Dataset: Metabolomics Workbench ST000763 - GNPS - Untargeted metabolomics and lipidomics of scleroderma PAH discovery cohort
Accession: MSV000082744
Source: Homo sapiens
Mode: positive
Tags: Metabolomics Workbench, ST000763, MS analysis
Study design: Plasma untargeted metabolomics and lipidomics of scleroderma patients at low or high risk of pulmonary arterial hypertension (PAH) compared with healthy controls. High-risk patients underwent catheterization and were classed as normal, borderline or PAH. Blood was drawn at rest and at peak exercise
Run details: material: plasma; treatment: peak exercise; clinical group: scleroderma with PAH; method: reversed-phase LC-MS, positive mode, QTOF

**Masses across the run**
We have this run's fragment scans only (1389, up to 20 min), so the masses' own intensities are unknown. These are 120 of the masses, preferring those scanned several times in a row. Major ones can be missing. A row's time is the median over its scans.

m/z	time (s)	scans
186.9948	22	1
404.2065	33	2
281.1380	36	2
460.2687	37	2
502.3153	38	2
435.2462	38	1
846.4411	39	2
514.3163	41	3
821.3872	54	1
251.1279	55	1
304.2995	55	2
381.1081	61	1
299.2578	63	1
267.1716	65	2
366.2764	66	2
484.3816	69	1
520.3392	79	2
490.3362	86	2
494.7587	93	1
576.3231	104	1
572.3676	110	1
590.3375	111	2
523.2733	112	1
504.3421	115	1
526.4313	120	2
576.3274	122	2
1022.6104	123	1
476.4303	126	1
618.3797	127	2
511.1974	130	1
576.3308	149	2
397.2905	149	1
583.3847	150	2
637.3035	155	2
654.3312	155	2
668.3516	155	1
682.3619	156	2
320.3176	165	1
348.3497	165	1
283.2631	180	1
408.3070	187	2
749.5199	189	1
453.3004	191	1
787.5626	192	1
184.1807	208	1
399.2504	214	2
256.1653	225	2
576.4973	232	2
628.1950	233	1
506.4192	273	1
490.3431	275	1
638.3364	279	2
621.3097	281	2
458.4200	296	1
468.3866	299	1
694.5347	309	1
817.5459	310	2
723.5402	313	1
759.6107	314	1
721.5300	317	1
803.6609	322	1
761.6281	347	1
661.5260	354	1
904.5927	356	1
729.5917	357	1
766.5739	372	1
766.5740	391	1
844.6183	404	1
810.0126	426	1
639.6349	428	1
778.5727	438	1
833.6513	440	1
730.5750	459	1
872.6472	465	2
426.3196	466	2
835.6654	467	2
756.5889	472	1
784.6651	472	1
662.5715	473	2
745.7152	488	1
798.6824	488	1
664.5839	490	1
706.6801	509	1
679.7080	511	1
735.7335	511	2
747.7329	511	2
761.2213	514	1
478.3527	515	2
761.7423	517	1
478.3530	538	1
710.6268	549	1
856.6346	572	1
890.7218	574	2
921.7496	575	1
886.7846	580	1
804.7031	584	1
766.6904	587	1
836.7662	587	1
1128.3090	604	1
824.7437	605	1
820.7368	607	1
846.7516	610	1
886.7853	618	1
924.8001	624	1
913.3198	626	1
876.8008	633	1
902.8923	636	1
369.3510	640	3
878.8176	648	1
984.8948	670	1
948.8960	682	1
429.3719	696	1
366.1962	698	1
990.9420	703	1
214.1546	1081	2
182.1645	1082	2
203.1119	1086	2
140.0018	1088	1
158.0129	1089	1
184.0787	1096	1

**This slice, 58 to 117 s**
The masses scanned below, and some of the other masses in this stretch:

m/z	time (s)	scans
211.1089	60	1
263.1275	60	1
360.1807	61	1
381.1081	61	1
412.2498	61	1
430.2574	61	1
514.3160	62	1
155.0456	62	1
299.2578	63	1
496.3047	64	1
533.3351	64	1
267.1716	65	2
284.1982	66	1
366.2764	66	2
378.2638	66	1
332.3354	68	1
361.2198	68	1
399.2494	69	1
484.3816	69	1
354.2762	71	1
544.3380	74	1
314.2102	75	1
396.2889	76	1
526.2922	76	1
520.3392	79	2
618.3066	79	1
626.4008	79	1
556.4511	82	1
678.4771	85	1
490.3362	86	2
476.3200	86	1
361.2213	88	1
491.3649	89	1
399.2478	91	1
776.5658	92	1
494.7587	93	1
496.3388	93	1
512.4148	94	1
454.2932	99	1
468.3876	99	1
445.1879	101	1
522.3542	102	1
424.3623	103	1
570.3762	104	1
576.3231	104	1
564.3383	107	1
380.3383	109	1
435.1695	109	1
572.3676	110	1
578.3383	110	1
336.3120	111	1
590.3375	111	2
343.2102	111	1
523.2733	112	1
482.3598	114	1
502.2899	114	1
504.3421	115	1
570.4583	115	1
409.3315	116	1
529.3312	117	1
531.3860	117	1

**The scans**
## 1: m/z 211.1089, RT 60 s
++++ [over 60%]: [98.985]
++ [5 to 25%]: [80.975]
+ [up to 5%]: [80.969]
Tentatively Di-n-butyl phosphate, CCCCOP(=O)(O)OCCCC or a related isomer (C8H19O4P, [M+H]+). (p = 0.61).
Possible structures for C8H19O4P [M+H]+ (probability):
Di-n-butyl phosphate, CCCCOP(=O)(O)OCCCC, p=47%
bis(2-methylpropyl) hydrogen phosphate, CC(C)COP(=O)(O)OCC(C)C, p=9%
other, p=44%
Fragment ions:
98.985 = H4O4P+

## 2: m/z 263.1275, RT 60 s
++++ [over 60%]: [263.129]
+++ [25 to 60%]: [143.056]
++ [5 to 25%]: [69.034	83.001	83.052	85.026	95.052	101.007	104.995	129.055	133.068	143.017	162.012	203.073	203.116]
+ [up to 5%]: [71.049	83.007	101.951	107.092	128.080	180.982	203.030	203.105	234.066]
The ion is C15H19O4+. This scan alone may not settle the call. Some main peaks are unassigned, so the spectrum may be mixed.

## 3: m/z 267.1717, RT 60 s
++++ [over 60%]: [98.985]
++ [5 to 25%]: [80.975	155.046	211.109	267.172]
C12H27O4P, seen as [M+H]+; assigned to Tributyl phosphate, CCCCOP(=O)(OCCCC)OCCCC. (p = 0.92). Likely class: Organic phosphoric acids and derivatives.
Possible structures for C12H27O4P [M+H]+ (probability):
Tributyl phosphate, CCCCOP(=O)(OCCCC)OCCCC, p=92%
other, p=8%
Fragment ions:
267.172 = C12H28O4P+ (precursor)
211.109 = C8H20O4P+ from *OP(=O)(OCCCC)OCCCC
155.046 = C4H12O4P+
98.985 = H4O4P+

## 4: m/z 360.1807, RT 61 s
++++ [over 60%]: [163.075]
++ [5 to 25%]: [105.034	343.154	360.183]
Tentatively Di(propylene glycol) dibenzoate, CC(COCC(C)OC(=O)c1ccccc1)OC(=O)c1ccccc1 or a related isomer (C20H22O5, [M+NH4]+). (p = 0.58).
Possible structures for C20H22O5 [M+NH4]+ (probability):
Di(propylene glycol) dibenzoate, CC(COCC(C)OC(=O)c1ccccc1)OC(=O)c1ccccc1, p=40%
3-(3-benzoyloxypropoxy)propyl benzoate, O=C(OCCCOCCCOC(=O)c1ccccc1)c1ccccc1, p=8%
2-(2-benzoyloxypropoxy)propyl benzoate, CC(COC(=O)c1ccccc1)OCC(C)OC(=O)c1ccccc1, p=4%
2-(1-benzoyloxypropan-2-yloxy)propyl benzoate, CC(COC(=O)c1ccccc1)OC(C)COC(=O)c1ccccc1, p=3%
other, p=45%
Fragment ions:
360.183 = C20H26NO5+ (precursor)
343.154 = C20H23O5+
163.075 = C10H11O2+
105.034 = C7H5O+

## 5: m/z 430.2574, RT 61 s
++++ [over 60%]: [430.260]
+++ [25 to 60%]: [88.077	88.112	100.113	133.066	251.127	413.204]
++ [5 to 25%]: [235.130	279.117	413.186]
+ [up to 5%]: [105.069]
Fragments with one fitting formula: 105.069 C8H9+, 88.112 C5H14N+, 88.077 C4H10NO+.

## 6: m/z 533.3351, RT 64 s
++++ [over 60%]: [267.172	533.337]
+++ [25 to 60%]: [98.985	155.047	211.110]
Comes out with scan 3, and together they fit one molecule, C12H27O4P, as [M+H]+ there and [2M+H]+ here. That would make the ion C24H55O8P2+.
Fragment ions:
533.337 = C24H55O8P2+ (precursor)
267.172 = C12H28O4P+
211.110 = C8H20O4P+
155.047 = C4H12O4P+

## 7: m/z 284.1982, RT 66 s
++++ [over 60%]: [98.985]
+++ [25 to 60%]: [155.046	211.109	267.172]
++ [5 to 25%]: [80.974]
Comes out with scan 3, and together they fit one molecule, C12H27O4P, as [M+H]+ there and [M+NH4]+ here. C12H27O4P, seen as [M+NH4]+; assigned to Tributyl phosphate, CCCCOP(=O)(OCCCC)OCCCC. (p = 0.96). Likely class: Organic phosphoric acids and derivatives.
Possible structures for C12H27O4P [M+NH4]+ (probability):
Tributyl phosphate, CCCCOP(=O)(OCCCC)OCCCC, p=96%
other, p=4%
Fragment ions:
267.172 = C12H28O4P+
211.109 = C8H20O4P+ from *OP(=O)(OCCCC)OCCCC
155.046 = C4H12O4P+
98.985 = H4O4P+
80.974 = H2O3P+

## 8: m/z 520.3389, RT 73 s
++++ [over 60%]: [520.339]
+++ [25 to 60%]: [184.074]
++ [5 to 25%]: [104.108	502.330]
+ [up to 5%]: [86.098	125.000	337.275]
lysophosphatidylcholine; LPC 18:2; C26H50NO7P; [M+H]+. The chain is known only by its carbons and double bonds.
Fragment ions:
520.339 = C26H51NO7P+ (precursor)
502.330 = C26H49NO6P+
184.074 = C5H15NO4P+
125.000 = C2H6O4P+
104.108 = C5H14NO+

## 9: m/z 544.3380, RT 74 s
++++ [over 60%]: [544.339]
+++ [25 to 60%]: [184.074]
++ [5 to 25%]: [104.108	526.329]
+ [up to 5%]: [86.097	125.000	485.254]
lysophosphatidylcholine; LPC 20:4; C28H50NO7P; [M+H]+. The chain is known only by its carbons and double bonds.
Fragment ions:
544.339 = C28H51NO7P+ (precursor)
526.329 = C28H49NO6P+
184.074 = C5H15NO4P+
125.000 = C2H6O4P+
104.108 = C5H14NO+

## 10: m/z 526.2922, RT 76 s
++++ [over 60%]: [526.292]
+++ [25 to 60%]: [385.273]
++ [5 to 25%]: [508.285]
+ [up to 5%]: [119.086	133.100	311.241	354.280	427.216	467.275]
Lipid: LPE 22:6 (C27H44NO7P, [M+H]+).
Fragment ions:
526.292 = C27H45NO7P+ (precursor)
508.285 = C27H43NO6P+
354.280 = C24H36NO+

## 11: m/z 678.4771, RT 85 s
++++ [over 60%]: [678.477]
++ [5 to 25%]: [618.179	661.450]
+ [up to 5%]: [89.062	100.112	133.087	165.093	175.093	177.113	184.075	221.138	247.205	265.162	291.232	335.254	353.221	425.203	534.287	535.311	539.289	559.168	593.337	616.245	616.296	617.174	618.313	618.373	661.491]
The ion is C35H68NO11+. (p = 0.96).
Fragment ions:
678.477 = C35H68NO11+ (precursor)
661.450 = C35H65O11+
535.311 = C26H47O11+
291.232 = C19H31O2+
247.205 = C17H27O+
221.138 = C10H21O5+
184.075 = C12H10NO+
177.113 = C8H17O4+
133.087 = C6H13O3+

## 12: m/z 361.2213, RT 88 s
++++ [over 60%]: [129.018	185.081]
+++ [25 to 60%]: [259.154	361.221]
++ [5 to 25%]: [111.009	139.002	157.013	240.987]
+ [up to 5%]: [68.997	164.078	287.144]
[M+H]+, C18H32O7, CCCCOC(=O)CC(O)(CC(=O)OCCCC)C(=O)OCCCC, Tributyl citrate [level 2].
Fragment ions:
361.221 = C18H33O7+ (precursor)
259.154 = C13H23O5+
185.081 = C9H13O4+
157.013 = C6H5O5+
129.018 = C5H5O4+
111.009 = C5H3O3+

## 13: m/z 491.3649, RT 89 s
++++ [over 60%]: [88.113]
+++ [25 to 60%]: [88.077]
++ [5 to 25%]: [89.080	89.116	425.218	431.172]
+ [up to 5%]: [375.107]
Formula candidates: C29H51N2O2S+ 0.08. Fragments with one fitting formula: 88.113 C5H14N+, 88.077 C4H10NO+.

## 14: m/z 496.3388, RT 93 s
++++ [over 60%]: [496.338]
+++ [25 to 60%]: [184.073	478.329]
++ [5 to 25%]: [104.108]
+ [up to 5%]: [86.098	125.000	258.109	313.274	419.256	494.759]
Level 3: LPC 16:0 | C24H50NO7P | [M+H]+. Branching and the place of the chain on the backbone are not determined.
Fragment ions:
496.338 = C24H51NO7P+ (precursor)
478.329 = C24H49NO6P+
313.274 = C19H37O3+
184.073 = C5H15NO4P+
125.000 = C2H6O4P+

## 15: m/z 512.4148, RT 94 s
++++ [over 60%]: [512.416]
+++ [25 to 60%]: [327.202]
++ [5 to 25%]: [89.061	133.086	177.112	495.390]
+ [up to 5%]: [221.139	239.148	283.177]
Ion C26H58NO8+, likely [M+NH4]+ of C26H54O8; structure open. (p = 0.97).
Possible structures for C26H54O8 [M+NH4]+ (probability):
Dodecylheptaglycol, CCCCCCCCCCCCOCCOCCOCCOCCOCCOCCOCCO, p=18%
CCCCCCCCCCC(C)OCCOCCOCCOCCOCCOCCOCCO (in silico), p=7%
CCCCCCCC(CCCC)OCCOCCOCCOCCOCCOCCOCCO, p=6%
other, p=69%
Fragment ions:
512.416 = C26H58NO8+ (precursor)
495.390 = C26H55O8+
327.202 = C14H31O8+
177.112 = C8H17O4+
133.086 = C6H13O3+

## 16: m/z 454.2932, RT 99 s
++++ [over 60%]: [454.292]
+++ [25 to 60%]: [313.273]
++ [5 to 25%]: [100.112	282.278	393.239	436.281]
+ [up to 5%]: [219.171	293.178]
Lipid: LPE 16:0 (C21H44NO7P, [M+H]+).
Fragment ions:
454.292 = C21H45NO7P+ (precursor)
436.281 = C21H43NO6P+
393.239 = C19H38O6P+
313.273 = C19H37O3+
282.278 = C18H36NO+
100.112 = C6H14N+

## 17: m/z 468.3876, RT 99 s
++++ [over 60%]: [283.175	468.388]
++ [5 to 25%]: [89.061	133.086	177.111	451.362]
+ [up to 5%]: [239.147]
Ion C24H54NO7+, likely [M+NH4]+ of C24H50O7; structure open. (p = 0.98).
Possible structures for C24H50O7 [M+NH4]+ (probability):
Hexaethylene glycol monododecyl ether, CCCCCCCCCCCCOCCOCCOCCOCCOCCOCCO, p=45%
CCCCCCCCCCC(C)OCCOCCOCCOCCOCCOCCO (in silico), p=4%
CCCCCCCC(CCCC)OCCOCCOCCOCCOCCOCCO, p=3%
other, p=48%
Fragment ions:
468.388 = C24H54NO7+ (precursor)
451.362 = C24H51O7+
283.175 = C12H27O7+

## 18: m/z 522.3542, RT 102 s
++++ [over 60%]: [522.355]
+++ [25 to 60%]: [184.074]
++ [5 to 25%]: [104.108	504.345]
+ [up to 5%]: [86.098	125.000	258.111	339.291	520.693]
[M+H]+ of LPC 18:1, C26H52NO7P (rule-based lipid annotation). Double-bond position and branching are not determined.
Fragment ions:
522.355 = C26H53NO7P+ (precursor)
504.345 = C26H51NO6P+
339.291 = C21H39O3+
184.074 = C5H15NO4P+
125.000 = C2H6O4P+

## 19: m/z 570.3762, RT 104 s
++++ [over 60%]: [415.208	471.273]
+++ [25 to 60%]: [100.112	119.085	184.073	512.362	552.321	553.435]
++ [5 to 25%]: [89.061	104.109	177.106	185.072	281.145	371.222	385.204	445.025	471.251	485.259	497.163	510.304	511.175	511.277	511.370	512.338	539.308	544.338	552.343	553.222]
Fragments with one fitting formula: 119.085 C9H11+, 100.112 C6H14N+.

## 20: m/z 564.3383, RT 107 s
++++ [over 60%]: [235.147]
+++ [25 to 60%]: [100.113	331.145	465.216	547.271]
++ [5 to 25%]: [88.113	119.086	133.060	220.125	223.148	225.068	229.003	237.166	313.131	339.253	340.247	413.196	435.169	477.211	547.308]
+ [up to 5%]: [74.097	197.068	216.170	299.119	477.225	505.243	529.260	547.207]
Fragments with one fitting formula: 119.086 C9H11+, 100.113 C6H14N+, 88.113 C5H14N+.

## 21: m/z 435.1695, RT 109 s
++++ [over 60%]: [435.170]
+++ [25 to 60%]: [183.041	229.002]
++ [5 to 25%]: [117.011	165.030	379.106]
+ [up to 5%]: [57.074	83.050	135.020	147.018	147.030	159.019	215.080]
Ion C19H33O7P2+, likely [M+H]+ of C19H32O7P2; structure open. (p = 0.95).
Possible structures for C19H32O7P2 [M+H]+ (probability):
CC(C)(C)c1ccc(OP2OCC(CO)(COP(O)O)CO2)c(C(C)(C)C)c1 (in silico), p=20%
other, p=80%
Fragment ions:
435.170 = C19H33O7P2+ (precursor)
379.106 = C15H25O7P2+
229.002 = C5H11O6P2+
135.020 = C4H8O3P+
83.050 = C5H7O+

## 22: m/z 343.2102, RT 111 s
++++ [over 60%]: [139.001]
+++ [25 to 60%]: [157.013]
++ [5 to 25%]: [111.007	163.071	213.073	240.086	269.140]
Ion formula probably C18H31O6+. This scan alone may not settle the call.

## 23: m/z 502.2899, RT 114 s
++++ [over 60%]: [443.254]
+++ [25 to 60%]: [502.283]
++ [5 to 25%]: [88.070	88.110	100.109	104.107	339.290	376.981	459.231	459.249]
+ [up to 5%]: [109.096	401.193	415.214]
Tentatively the lipid LPE 18:1 (C23H46NO7P, [M+Na]+). This scan alone may not settle the call. (p = 0.69).
Fragment ions:
459.249 = C21H41NaO7P+
339.290 = C21H39O3+
104.107 = C5H14NO+

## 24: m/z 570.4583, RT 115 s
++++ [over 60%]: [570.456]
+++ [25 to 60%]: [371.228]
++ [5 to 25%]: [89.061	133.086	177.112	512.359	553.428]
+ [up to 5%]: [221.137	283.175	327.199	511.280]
Ion C29H64NO9+, likely [M+NH4]+ of C29H60O9; structure open. (p = 0.96).
Possible structures for C29H60O9 [M+NH4]+ (probability):
CCCCCCCCCCCC(C)OCCOCCOCCOCCOCCOCCOCCOCCO, p=23%
CCCCCCCCCCCCCOCCOCCOCCOCCOCCOCCOCCOCCO, p=6%
CCCCCCC(CCCCCC)OCCOCCOCCOCCOCCOCCOCCOCCO (in silico), p=3%
other, p=68%
Fragment ions:
570.456 = C29H64NO9+ (precursor)
371.228 = C16H35O9+
283.175 = C12H27O7+
221.137 = C10H21O5+
177.112 = C8H17O4+
133.086 = C6H13O3+
89.061 = C4H9O2+

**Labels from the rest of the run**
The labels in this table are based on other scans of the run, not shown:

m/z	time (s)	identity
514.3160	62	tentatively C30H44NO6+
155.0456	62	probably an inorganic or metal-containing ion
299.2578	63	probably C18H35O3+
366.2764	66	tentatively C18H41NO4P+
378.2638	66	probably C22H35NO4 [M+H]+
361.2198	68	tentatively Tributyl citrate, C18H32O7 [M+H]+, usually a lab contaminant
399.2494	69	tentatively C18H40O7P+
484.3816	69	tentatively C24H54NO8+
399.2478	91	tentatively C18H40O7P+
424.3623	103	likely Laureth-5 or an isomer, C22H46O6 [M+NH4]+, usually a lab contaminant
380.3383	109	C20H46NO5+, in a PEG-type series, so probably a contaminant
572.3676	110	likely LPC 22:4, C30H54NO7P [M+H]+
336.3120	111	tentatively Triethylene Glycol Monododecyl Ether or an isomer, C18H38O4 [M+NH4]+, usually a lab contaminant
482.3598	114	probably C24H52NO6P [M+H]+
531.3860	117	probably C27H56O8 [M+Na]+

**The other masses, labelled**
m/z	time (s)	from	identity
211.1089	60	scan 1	tentatively Di-n-butyl phosphate or an isomer, C8H19O4P [M+H]+, usually a lab contaminant
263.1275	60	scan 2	probably C15H19O4+ (the spectrum may be mixed)
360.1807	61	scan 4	tentatively Di(propylene glycol) dibenzoate or an isomer, C20H22O5 [M+NH4]+, usually a lab contaminant
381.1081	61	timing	probably [M+K]+ of the molecule that gives 360.1807 (tentatively Di(propylene glycol) dibenzoate or an isomer), usually a lab contaminant
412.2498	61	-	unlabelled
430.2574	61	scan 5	unlabelled
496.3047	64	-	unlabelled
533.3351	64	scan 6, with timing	probably [2M+H]+ of the molecule that gives 267.1716 (Tributyl phosphate), usually a lab contaminant
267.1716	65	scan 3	Tributyl phosphate, C12H27O4P [M+H]+, usually a lab contaminant
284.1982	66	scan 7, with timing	probably [M+NH4]+ of the molecule that gives 267.1716 (Tributyl phosphate), usually a lab contaminant
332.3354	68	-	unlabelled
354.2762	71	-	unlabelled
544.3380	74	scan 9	LPC 20:4, C28H50NO7P [M+H]+
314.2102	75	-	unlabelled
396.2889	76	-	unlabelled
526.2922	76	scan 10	LPE 22:6, C27H44NO7P [M+H]+
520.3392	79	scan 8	LPC 18:2, C26H50NO7P [M+H]+
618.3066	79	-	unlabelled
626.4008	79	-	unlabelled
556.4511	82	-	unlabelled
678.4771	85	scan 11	C35H68NO11+
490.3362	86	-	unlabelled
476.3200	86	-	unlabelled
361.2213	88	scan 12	putatively Tributyl citrate, C18H32O7 [M+H]+, usually a lab contaminant
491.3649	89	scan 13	unlabelled
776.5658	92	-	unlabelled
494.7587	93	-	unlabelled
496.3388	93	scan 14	LPC 16:0, C24H50NO7P [M+H]+
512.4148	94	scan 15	probably C26H54O8 [M+NH4]+, in a PEG-type series, so probably a contaminant
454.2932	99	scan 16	LPE 16:0, C21H44NO7P [M+H]+
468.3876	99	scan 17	probably C24H50O7 [M+NH4]+, in a PEG-type series, so probably a contaminant
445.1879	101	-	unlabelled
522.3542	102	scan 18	LPC 18:1, C26H52NO7P [M+H]+
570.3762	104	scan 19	unlabelled
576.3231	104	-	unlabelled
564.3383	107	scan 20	unlabelled
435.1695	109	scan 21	probably C19H32O7P2 [M+H]+
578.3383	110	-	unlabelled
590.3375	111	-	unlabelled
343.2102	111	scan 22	tentatively C18H31O6+
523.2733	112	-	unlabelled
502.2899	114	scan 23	tentatively LPE 18:1, C23H46NO7P [M+Na]+
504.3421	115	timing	probably [M+Na]+ of the molecule that gives 482.3598 (C24H52NO6P)
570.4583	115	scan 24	probably C29H60O9 [M+NH4]+
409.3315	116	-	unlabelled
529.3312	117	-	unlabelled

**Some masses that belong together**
- At 61 s, 2 masses probably come from one molecule, tentatively Di(propylene glycol) dibenzoate or an isomer (C20H22O5), usually a lab contaminant: 360.1807 [M+NH4]+ and 381.1081 [M+K]+.
- At 65 s, 3 masses probably come from one molecule, Tributyl phosphate (C12H27O4P), usually a lab contaminant: 267.1716 [M+H]+, 284.1982 [M+NH4]+ and 533.3351 [2M+H]+.
- At 114 s, 2 masses probably come from one molecule, C24H52NO6P: 482.3598 [M+H]+ and 504.3421 [M+Na]+.